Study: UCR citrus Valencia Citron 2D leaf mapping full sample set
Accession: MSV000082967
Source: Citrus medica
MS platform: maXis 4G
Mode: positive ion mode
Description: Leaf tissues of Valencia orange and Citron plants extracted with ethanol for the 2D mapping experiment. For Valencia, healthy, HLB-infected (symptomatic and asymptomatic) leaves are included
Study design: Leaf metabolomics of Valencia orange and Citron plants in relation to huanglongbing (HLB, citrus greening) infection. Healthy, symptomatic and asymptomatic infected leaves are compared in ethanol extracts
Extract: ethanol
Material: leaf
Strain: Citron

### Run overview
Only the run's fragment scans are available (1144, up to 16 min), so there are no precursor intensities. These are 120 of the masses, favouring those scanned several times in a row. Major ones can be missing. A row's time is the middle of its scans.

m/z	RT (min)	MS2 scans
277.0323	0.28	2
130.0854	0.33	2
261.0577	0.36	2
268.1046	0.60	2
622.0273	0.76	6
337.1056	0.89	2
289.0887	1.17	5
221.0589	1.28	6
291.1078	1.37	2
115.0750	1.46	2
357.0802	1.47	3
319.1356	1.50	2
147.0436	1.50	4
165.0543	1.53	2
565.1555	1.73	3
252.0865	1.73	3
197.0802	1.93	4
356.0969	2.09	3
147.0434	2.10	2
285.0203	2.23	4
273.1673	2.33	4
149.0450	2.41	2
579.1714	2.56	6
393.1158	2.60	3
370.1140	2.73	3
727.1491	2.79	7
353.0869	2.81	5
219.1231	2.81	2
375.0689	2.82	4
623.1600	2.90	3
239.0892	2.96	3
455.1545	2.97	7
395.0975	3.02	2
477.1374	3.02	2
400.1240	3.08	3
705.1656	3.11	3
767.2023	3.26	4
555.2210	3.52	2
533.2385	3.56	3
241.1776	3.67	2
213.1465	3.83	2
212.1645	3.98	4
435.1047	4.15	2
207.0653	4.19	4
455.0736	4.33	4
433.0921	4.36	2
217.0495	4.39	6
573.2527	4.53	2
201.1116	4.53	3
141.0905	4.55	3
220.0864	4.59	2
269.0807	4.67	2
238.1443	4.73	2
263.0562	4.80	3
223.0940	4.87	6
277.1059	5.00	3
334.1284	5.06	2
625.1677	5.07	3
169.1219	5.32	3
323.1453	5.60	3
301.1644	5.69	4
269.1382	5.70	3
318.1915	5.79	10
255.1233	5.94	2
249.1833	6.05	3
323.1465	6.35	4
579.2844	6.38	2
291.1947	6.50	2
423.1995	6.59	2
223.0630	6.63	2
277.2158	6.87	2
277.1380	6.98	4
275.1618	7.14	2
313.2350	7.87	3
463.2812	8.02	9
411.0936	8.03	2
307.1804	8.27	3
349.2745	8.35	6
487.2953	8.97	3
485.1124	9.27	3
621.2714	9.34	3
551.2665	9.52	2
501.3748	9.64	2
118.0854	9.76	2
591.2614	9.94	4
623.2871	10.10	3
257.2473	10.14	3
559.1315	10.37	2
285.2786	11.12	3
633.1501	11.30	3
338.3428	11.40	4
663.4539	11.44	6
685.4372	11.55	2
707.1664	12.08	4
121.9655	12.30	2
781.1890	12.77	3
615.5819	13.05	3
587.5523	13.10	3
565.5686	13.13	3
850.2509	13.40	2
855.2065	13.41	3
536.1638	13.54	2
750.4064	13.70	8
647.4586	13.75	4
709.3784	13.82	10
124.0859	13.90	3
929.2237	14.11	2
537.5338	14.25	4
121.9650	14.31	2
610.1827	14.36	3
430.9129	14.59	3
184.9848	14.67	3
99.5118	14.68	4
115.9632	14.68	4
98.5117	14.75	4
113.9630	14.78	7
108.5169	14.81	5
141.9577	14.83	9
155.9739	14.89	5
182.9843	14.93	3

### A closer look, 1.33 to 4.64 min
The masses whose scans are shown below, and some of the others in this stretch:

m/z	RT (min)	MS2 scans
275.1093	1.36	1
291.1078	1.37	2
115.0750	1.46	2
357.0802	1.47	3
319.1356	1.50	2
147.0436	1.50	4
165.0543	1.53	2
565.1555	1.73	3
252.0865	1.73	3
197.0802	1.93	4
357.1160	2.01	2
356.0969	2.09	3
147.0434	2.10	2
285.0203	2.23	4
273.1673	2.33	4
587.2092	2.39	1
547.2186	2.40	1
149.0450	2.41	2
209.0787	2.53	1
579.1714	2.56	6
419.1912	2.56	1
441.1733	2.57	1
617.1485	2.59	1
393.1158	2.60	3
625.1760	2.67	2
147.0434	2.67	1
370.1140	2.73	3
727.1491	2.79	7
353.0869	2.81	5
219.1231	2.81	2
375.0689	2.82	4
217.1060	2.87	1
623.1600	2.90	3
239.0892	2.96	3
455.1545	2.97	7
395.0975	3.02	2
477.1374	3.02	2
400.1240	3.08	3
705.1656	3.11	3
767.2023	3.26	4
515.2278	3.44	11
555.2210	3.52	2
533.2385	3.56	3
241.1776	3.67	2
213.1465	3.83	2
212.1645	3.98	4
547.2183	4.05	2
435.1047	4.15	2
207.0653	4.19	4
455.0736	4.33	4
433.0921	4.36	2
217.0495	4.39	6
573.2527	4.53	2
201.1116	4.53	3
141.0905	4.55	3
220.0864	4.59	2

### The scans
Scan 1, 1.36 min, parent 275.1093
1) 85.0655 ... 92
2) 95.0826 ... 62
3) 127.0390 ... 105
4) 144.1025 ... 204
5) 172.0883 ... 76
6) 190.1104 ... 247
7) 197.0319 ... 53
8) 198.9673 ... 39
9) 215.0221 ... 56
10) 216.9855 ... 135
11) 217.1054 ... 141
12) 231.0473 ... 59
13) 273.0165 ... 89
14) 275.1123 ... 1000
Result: No formula scored well. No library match.

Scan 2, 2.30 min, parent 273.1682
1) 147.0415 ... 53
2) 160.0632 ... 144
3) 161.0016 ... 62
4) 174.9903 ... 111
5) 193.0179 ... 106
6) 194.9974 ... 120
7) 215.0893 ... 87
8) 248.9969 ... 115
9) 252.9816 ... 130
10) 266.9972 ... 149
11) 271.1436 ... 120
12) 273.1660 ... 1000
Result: Best ion formula, uncertain: C12H26NaO5+. This ion alone may not settle the call.

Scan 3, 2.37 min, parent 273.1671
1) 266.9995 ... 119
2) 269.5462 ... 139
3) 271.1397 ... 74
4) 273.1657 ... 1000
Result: Composition C12H26NaO5+; not identified further. This ion alone may not settle the call.

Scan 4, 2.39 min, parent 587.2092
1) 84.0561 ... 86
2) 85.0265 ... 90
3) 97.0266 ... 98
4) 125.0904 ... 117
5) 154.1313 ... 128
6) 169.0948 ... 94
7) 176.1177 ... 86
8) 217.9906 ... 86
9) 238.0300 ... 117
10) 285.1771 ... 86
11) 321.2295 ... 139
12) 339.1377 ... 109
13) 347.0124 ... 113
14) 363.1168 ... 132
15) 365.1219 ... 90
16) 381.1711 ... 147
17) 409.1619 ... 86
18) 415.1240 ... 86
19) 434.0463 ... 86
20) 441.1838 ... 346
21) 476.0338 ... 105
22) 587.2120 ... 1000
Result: Best ion formula, uncertain: C28H36NaO12+. Estimated probability 0.53.
Annotated peaks: 587.2120: C28H36NaO12+ precursor | 441.1838: C23H30NaO7+ | 415.1240: C18H23O11+ | 363.1168: C20H20NaO5+ | 339.1377: C15H24NaO7+ | 97.0266: C3H6NaO2+ | 85.0265: C2H6NaO2+

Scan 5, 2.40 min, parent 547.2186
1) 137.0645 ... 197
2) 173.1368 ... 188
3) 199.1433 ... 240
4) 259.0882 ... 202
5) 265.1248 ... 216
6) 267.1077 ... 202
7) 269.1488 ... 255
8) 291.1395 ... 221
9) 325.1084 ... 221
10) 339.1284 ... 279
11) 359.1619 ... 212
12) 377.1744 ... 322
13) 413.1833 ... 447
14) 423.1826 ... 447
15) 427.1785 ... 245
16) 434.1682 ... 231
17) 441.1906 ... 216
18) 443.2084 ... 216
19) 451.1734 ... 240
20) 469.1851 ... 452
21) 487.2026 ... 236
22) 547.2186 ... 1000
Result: Best ion formula, uncertain: C28H35O11+. Estimated probability 0.57.
Annotated peaks: 547.2186: C28H35O11+ precursor | 469.1851: C26H29O8+ (C2H6O3 lost) | 451.1734: C26H27O7+ | 443.2084: C25H31O7+ | 441.1906: C25H29O7+ | 377.1744: C24H25O4+ | 339.1284: C13H23O10+ | 325.1084: C19H17O5+ | 291.1395: C20H19O2+ | 267.1077: C10H19O8+
Possible structures for C28H34O11 [M+H]+ (probability): 0.14 CC(=O)OC1C(C)(C)C2CC(=O)OCC23C2CCC4(C)C(c5ccoc5)OC(=O)CC4(O)C24CC1(O)C3(O)O4 | 0.86 none of these

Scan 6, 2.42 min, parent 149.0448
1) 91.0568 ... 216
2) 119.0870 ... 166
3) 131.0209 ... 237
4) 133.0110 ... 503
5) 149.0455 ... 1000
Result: Best ion formula, uncertain: C6H13S2+. A better scan would help confirm this.

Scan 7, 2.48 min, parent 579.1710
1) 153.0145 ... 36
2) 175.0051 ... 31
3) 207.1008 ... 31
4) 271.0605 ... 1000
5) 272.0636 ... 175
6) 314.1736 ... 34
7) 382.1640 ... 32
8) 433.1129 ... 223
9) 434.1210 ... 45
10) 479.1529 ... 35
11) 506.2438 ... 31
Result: Tentatively Isorhoifolin, CC1OC(OCC2OC(Oc3cc(O)c4c(=O)cc(-c5ccc(O)cc5)oc4c3)C(O)C(O)C2O)C(O)C(O)C1O or a related isomer (C27H30O14, [M+H]+). Estimated probability 0.64.
Annotated peaks: 433.1129: C21H21O10+ | 271.0605: C15H11O5+

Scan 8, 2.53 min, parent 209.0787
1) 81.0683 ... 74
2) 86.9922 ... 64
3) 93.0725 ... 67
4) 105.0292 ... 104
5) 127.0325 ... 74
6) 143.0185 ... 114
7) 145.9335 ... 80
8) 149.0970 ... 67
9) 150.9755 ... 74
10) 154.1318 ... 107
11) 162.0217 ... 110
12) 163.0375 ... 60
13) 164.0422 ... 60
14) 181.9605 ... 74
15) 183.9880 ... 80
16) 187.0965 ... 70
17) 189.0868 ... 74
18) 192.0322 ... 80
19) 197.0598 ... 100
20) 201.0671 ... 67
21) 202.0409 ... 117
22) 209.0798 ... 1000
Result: Best ion formula, uncertain: C9H14NaO4+. This ion alone may not settle the call.

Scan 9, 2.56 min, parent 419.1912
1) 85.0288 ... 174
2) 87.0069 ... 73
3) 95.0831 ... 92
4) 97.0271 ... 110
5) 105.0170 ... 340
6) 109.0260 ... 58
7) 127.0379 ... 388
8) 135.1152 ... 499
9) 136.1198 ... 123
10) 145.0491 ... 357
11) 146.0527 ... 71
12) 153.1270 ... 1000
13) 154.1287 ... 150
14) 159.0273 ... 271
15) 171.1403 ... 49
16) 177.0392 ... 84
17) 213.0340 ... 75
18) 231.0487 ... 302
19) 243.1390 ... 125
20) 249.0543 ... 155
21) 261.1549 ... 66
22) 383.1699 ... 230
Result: Likely formula C19H30O10 ([M+H]+, ion C19H31O10+). Estimated probability 0.83. Class: Prenol lipids.
Annotated peaks: 383.1699: C19H27O8+ (2 H2O lost) | 243.1390: C16H19O2+ | 231.0487: C9H11O7+ | 177.0392: C6H9O6+ | 159.0273: C6H7O5+ | 153.1270: C10H17O+ | 145.0491: C6H9O4+ | 135.1152: C10H15+ | 127.0379: C6H7O3+ | 105.0170: C3H5O4+ | 97.0271: C5H5O2+ | 87.0069: C3H3O3+ | 85.0288: C4H5O2+
Possible structures for C19H30O10 [M+H]+ (probability): 0.27 CC(C)C1=CC(OC2OC(COC(=O)CC(=O)O)C(O)C(O)C2O)C(C)(O)CC1 | 0.05 CC(C)C1=C(OC2OC(COC(=O)CC(=O)O)C(O)C(O)C2O)CC(C)(O)CC1 | 0.68 none of these

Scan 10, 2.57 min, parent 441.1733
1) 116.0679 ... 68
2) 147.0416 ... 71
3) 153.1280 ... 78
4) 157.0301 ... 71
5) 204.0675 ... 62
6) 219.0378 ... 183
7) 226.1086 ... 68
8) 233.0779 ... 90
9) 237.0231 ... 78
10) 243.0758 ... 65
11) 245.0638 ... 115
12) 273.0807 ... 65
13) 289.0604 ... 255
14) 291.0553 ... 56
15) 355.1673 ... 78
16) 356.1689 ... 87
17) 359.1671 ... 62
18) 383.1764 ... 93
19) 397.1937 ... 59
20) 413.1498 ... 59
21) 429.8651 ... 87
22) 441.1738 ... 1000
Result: Appears at about the same time as scan 9, and the two masses fit one molecule, C19H30O10, as [M+H]+ there and [M+Na]+ here. The ion is then C19H30NaO10+.

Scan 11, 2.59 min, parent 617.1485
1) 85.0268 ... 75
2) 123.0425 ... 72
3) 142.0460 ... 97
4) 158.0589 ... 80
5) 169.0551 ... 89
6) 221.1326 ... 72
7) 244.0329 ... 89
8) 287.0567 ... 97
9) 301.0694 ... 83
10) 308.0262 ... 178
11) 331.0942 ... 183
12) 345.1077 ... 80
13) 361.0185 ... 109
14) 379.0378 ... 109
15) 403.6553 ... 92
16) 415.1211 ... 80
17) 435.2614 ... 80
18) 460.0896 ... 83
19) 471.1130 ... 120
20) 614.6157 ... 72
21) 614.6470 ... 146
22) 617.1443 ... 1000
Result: [M+Na]+ of C27H30O15; probably kaempferol-3-O-rutinoside, CC1OC(OCC2OC(Oc3c(-c4ccc(O)cc4)oc4cc(O)cc(O)c4c3=O)C(O)C(O)C2O)C(O)C(O)C1O or a near isomer. Estimated probability 0.73. Class: Flavonoids.
Annotated peaks: 617.1443: C27H30NaO15+ precursor | 345.1077: C20H18NaO4+ | 221.1326: C17H17+
Possible structures for C27H30O15 [M+Na]+ (probability): 0.26 kaempferol-3-O-rutinoside, CC1OC(OCC2OC(Oc3c(-c4ccc(O)cc4)oc4cc(O)cc(O)c4c3=O)C(O)C(O)C2O)C(O)C(O)C1O | 0.04 CC1OC(OC2C(Oc3cc(O)c4c(c3)OC(=Cc3ccc(O)c(O)c3)C4=O)OC(CO)C(O)C2O)C(O)C(O)C1O | 0.04 CC1OC(Oc2cc(O)cc3oc(-c4ccc(O)cc4)c(OC4OC(CO)C(O)C(O)C4O)c(=O)c23)C(O)C(O)C1O | 0.04 kaempfenol-3-rham(4)-gluc, CC1OC(OC2C(CO)OC(Oc3c(-c4ccc(O)cc4)oc4cc(O)cc(O)c4c3=O)C(O)C2O)C(O)C(O)C1O | 0.04 CC1OC(OC2C(Oc3c(-c4ccc(O)c(O)c4)oc4cccc(O)c4c3=O)OC(CO)C(O)C2O)C(O)C(O)C1O | 0.58 none of these

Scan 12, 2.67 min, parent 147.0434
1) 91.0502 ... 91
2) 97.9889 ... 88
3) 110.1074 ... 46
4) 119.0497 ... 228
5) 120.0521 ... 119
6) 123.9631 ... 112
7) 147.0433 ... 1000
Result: Composition C9H7O2+; not identified further.

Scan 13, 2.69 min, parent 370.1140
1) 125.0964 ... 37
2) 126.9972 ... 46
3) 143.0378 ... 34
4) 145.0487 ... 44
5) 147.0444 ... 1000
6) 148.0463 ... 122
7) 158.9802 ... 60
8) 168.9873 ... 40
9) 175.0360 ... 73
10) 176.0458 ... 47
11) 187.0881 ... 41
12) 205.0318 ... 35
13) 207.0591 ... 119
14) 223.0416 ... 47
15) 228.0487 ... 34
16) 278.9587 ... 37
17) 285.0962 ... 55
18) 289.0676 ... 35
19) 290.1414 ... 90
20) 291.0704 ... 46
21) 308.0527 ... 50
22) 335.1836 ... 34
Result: Likely formula C16H16O9 ([M+NH4]+, ion C16H20NO9+). A better scan would help confirm this. Estimated probability 0.73.
Annotated peaks: 291.0704: C11H15O9+ (C5H5N lost) | 285.0962: C13H17O7+ (C3H3NO2 lost) | 147.0444: C9H7O2+ | 145.0487: C6H9O4+
Possible structures for C16H16O9 [M+NH4]+ (probability): 0.10 COC(=O)CC(C(=O)O)C(OC(=O)C=Cc1ccc(O)cc1)C(=O)O | 0.03 COC(=O)C(CC(=O)O)C(OC(=O)C=Cc1ccc(O)cc1)C(=O)O (in silico) | 0.87 none of these

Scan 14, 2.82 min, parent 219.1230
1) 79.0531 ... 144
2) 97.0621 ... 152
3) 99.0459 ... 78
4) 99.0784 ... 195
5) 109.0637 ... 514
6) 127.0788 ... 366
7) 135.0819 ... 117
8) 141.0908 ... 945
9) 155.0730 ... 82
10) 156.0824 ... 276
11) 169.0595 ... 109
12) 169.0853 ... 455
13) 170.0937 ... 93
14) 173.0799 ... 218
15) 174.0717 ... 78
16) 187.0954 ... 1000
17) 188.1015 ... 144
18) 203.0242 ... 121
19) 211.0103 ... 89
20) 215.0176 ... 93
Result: Likely formula C10H18O5 ([M+H]+, ion C10H19O5+). A better scan would help confirm this. Estimated probability 0.74.
Annotated peaks: 187.0954: C9H15O4+ (CH4O lost) | 173.0799: C8H13O4+ (C2H6O lost) | 169.0853: C9H13O3+ | 141.0908: C8H13O2+ (C2H6O3 lost) | 109.0637: C7H9O+ | 79.0531: C6H7+

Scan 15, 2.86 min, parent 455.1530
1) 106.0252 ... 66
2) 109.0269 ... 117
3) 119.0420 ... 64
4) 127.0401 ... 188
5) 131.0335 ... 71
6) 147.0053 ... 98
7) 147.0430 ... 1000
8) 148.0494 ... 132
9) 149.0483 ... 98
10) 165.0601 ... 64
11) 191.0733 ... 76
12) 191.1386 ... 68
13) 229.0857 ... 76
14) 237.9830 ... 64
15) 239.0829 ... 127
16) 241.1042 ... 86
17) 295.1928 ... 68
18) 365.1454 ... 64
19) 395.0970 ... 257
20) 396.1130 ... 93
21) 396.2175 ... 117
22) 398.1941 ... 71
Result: Likely formula C21H26O11 ([M+H]+, ion C21H27O11+). A better scan would help confirm this. Estimated probability 0.72.
Annotated peaks: 395.0970: C18H19O10+ (C3H8O lost) | 239.0829: C19H11+ | 229.0857: C14H13O3+ | 147.0430: C9H7O2+ | 131.0335: C5H7O4+ | 109.0269: C6H5O2+

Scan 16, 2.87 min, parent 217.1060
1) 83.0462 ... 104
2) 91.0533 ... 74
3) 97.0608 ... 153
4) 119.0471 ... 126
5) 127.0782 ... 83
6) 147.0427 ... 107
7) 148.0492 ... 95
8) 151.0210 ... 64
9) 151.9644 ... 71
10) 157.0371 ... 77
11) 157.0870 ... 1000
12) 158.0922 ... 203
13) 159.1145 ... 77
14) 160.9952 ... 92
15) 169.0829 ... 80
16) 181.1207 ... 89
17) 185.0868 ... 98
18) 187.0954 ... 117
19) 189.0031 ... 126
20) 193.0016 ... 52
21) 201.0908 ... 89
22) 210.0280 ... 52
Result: Best ion formula, uncertain: C10H17O5+. This ion alone may not settle the call.

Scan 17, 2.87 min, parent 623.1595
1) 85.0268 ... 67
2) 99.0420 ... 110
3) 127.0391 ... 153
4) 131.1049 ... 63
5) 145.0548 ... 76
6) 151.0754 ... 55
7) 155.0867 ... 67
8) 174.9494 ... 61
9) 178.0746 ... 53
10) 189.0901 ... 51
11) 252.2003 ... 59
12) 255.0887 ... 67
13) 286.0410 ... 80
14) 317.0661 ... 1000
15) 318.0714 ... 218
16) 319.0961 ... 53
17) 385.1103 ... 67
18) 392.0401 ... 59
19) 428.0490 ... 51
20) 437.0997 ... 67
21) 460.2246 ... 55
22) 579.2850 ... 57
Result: Likely formula C28H30O16 ([M+H]+, ion C28H31O16+). Estimated probability 0.77.
Annotated peaks: 385.1103: C17H21O10+ | 319.0961: C20H15O4+ | 317.0661: C16H13O7+ | 189.0901: C12H13O2+ | 151.0754: C9H11O2+ | 131.1049: C7H15O2+ | 127.0391: C6H7O3+ | 85.0268: C4H5O2+

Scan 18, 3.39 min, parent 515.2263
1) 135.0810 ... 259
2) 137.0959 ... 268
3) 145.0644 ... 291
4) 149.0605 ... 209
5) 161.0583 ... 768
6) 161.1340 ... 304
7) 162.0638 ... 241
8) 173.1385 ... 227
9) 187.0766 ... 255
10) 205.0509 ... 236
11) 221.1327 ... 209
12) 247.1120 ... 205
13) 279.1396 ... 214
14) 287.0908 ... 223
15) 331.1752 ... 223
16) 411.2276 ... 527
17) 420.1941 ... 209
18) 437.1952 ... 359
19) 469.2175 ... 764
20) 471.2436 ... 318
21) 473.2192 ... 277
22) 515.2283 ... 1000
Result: Best ion formula, uncertain: C28H35O9+. Estimated probability 0.73.
Annotated peaks: 515.2283: C28H35O9+ precursor | 473.2192: C26H33O8+ (C2H2O lost) | 469.2175: C27H33O7+ (CH2O2 lost) | 437.1952: C26H29O6+ (C2H6O3 lost) | 331.1752: C16H27O7+ | 287.0908: C16H15O5+ | 247.1120: C18H15O+ | 221.1327: C17H17+ | 161.0583: C10H9O2+ | 149.0605: C9H9O2+ | 145.0644: C10H9O+ | 137.0959: C9H13O+ | 135.0810: C9H11O+

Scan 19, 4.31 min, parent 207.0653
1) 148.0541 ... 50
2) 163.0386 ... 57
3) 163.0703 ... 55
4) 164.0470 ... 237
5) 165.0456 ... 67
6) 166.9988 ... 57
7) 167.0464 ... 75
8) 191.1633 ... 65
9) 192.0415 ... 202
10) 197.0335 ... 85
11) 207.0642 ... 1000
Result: Likely formula C11H10O4 ([M+H]+, ion C11H11O4+). Estimated probability 0.97.
Annotated peaks: 207.0642: C11H11O4+ precursor | 163.0386: C9H7O3+ (C2H4O lost)
Possible structures for C11H10O4 [M+H]+ (probability): 0.30 Eugenin, COc1cc(O)c2c(=O)cc(C)oc2c1 | 0.09 7-hydroxy-5-methoxy-3-methylchromen-2-one, COc1cc(O)cc2oc(=O)c(C)cc12 | 0.04 7-hydroxy-8-methoxy-3-methylchromen-2-one, COc1c(O)ccc2cc(C)c(=O)oc12 | 0.04 Citropten, COc1cc(OC)c2ccc(=O)oc2c1 | 0.03 COc1cc(O)cc2oc(C)cc(=O)c12 | 0.50 none of these

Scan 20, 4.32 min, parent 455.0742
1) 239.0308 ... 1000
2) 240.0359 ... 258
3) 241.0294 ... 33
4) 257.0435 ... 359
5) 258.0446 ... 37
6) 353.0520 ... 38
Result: Composition C24H16NaO8+; not identified further. Estimated probability 0.99.
Annotated peaks: 239.0308: C12H8NaO4+

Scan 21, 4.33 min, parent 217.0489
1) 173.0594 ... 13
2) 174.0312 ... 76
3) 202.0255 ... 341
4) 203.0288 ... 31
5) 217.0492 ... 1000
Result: Putatively Bergapten (C12H8O4, [M+H]+): COc1c2ccoc2cc2oc(=O)ccc12. Belongs to Coumarins and derivatives.
Annotated peaks: 217.0492: C12H9O4+ precursor | 173.0594: C11H9O2+ (CO2 lost)

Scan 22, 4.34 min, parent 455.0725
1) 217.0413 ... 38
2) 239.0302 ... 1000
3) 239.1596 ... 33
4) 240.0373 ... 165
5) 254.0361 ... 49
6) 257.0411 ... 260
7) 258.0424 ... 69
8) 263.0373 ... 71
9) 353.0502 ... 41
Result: Comes out with scan 21, and the two masses fit one molecule, C12H8O4, as [M+H]+ there and [2M+Na]+ here. The ion is then C24H16NaO8+.
Annotated peaks: 257.0411: C12H10NaO5+ | 239.0302: C12H8NaO4+

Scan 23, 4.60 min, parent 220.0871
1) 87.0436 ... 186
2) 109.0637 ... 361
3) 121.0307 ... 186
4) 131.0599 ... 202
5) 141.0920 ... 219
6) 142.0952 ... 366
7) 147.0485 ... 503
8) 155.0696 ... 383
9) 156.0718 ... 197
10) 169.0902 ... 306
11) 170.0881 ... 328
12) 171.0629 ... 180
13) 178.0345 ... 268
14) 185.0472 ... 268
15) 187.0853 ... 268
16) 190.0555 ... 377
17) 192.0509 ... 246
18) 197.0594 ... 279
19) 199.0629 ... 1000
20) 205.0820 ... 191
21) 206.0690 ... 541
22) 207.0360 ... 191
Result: Mass differences fit CH2O2 + H2O to 156.0718. No formula scored well. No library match.

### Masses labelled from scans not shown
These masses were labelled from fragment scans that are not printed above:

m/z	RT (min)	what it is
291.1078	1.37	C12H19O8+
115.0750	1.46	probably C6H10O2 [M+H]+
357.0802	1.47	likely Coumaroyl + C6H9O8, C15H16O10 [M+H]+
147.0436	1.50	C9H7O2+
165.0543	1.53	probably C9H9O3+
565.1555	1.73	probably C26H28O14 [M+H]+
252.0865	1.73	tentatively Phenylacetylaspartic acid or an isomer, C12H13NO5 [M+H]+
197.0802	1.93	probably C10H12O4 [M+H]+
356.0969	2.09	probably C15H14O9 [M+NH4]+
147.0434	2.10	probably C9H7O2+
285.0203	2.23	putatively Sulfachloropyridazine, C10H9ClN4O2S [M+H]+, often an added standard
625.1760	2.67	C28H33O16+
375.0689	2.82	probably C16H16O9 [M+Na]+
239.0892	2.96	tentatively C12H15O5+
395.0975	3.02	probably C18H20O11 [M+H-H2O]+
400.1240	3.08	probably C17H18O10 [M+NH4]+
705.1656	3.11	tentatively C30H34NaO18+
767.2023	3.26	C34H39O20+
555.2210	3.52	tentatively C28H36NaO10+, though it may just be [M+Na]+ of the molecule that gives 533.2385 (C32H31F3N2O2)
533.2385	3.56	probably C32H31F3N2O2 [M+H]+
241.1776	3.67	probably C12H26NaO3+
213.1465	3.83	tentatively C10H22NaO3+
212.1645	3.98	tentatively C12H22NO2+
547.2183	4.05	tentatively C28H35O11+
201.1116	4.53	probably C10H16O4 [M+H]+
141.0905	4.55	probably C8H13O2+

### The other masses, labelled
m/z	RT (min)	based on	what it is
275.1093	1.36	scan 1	not assigned
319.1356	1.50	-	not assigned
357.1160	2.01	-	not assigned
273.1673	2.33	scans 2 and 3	tentatively C12H26NaO5+
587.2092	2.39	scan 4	tentatively C28H36NaO12+
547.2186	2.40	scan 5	tentatively C28H35O11+
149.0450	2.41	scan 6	tentatively C6H13S2+
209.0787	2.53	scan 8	tentatively C9H14NaO4+
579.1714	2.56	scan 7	tentatively Isorhoifolin or an isomer, C27H30O14 [M+H]+
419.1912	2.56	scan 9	probably C19H30O10 [M+H]+
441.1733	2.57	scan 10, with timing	probably [M+Na]+ of the molecule that gives 419.1912 (C19H30O10)
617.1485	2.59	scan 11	likely kaempferol-3-O-rutinoside or an isomer, C27H30O15 [M+Na]+
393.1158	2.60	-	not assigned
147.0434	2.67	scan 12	probably C9H7O2+
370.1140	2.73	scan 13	probably C16H16O9 [M+NH4]+
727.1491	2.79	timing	probably [2M+Na]+ of the molecule that gives 370.1140 (C16H16O9)
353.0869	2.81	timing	probably [M+H]+ of the molecule that gives 370.1140 (C16H16O9)
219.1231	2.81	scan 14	probably C10H18O5 [M+H]+
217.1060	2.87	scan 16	tentatively C10H17O5+
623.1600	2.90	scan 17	probably C28H30O16 [M+H]+
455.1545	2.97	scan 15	probably C21H26O11 [M+H]+
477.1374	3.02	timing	probably [M+Na]+ of the molecule that gives 455.1545 (C21H26O11)
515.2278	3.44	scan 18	tentatively C28H35O9+
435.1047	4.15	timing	probably [2M+Na]+ of the molecule that gives 207.0653 (C11H10O4)
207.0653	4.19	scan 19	probably C11H10O4 [M+H]+
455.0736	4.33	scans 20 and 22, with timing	probably [2M+Na]+ of the molecule that gives 217.0495 (putatively Bergapten)
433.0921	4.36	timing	probably [2M+H]+ of the molecule that gives 217.0495 (putatively Bergapten)
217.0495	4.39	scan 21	putatively Bergapten, C12H8O4 [M+H]+
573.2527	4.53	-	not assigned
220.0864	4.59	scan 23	not assigned

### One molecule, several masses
- At 2.56 min, 2 masses probably come from one molecule, C19H30O10: 419.1912 [M+H]+ and 441.1733 [M+Na]+.
- At 2.73 min, 3 masses probably come from one molecule, C16H16O9: 370.1140 [M+NH4]+, 353.0869 [M+H]+ and 727.1491 [2M+Na]+.
- At 2.97 min, 2 masses probably come from one molecule, C21H26O11: 455.1545 [M+H]+ and 477.1374 [M+Na]+.
- At 4.19 min, 2 masses probably come from one molecule, C11H10O4: 207.0653 [M+H]+ and 435.1047 [2M+Na]+.
- At 4.39 min, 3 masses probably come from one molecule, putatively Bergapten (C12H8O4): 217.0495 [M+H]+, 433.0921 [2M+H]+ and 455.0736 [2M+Na]+.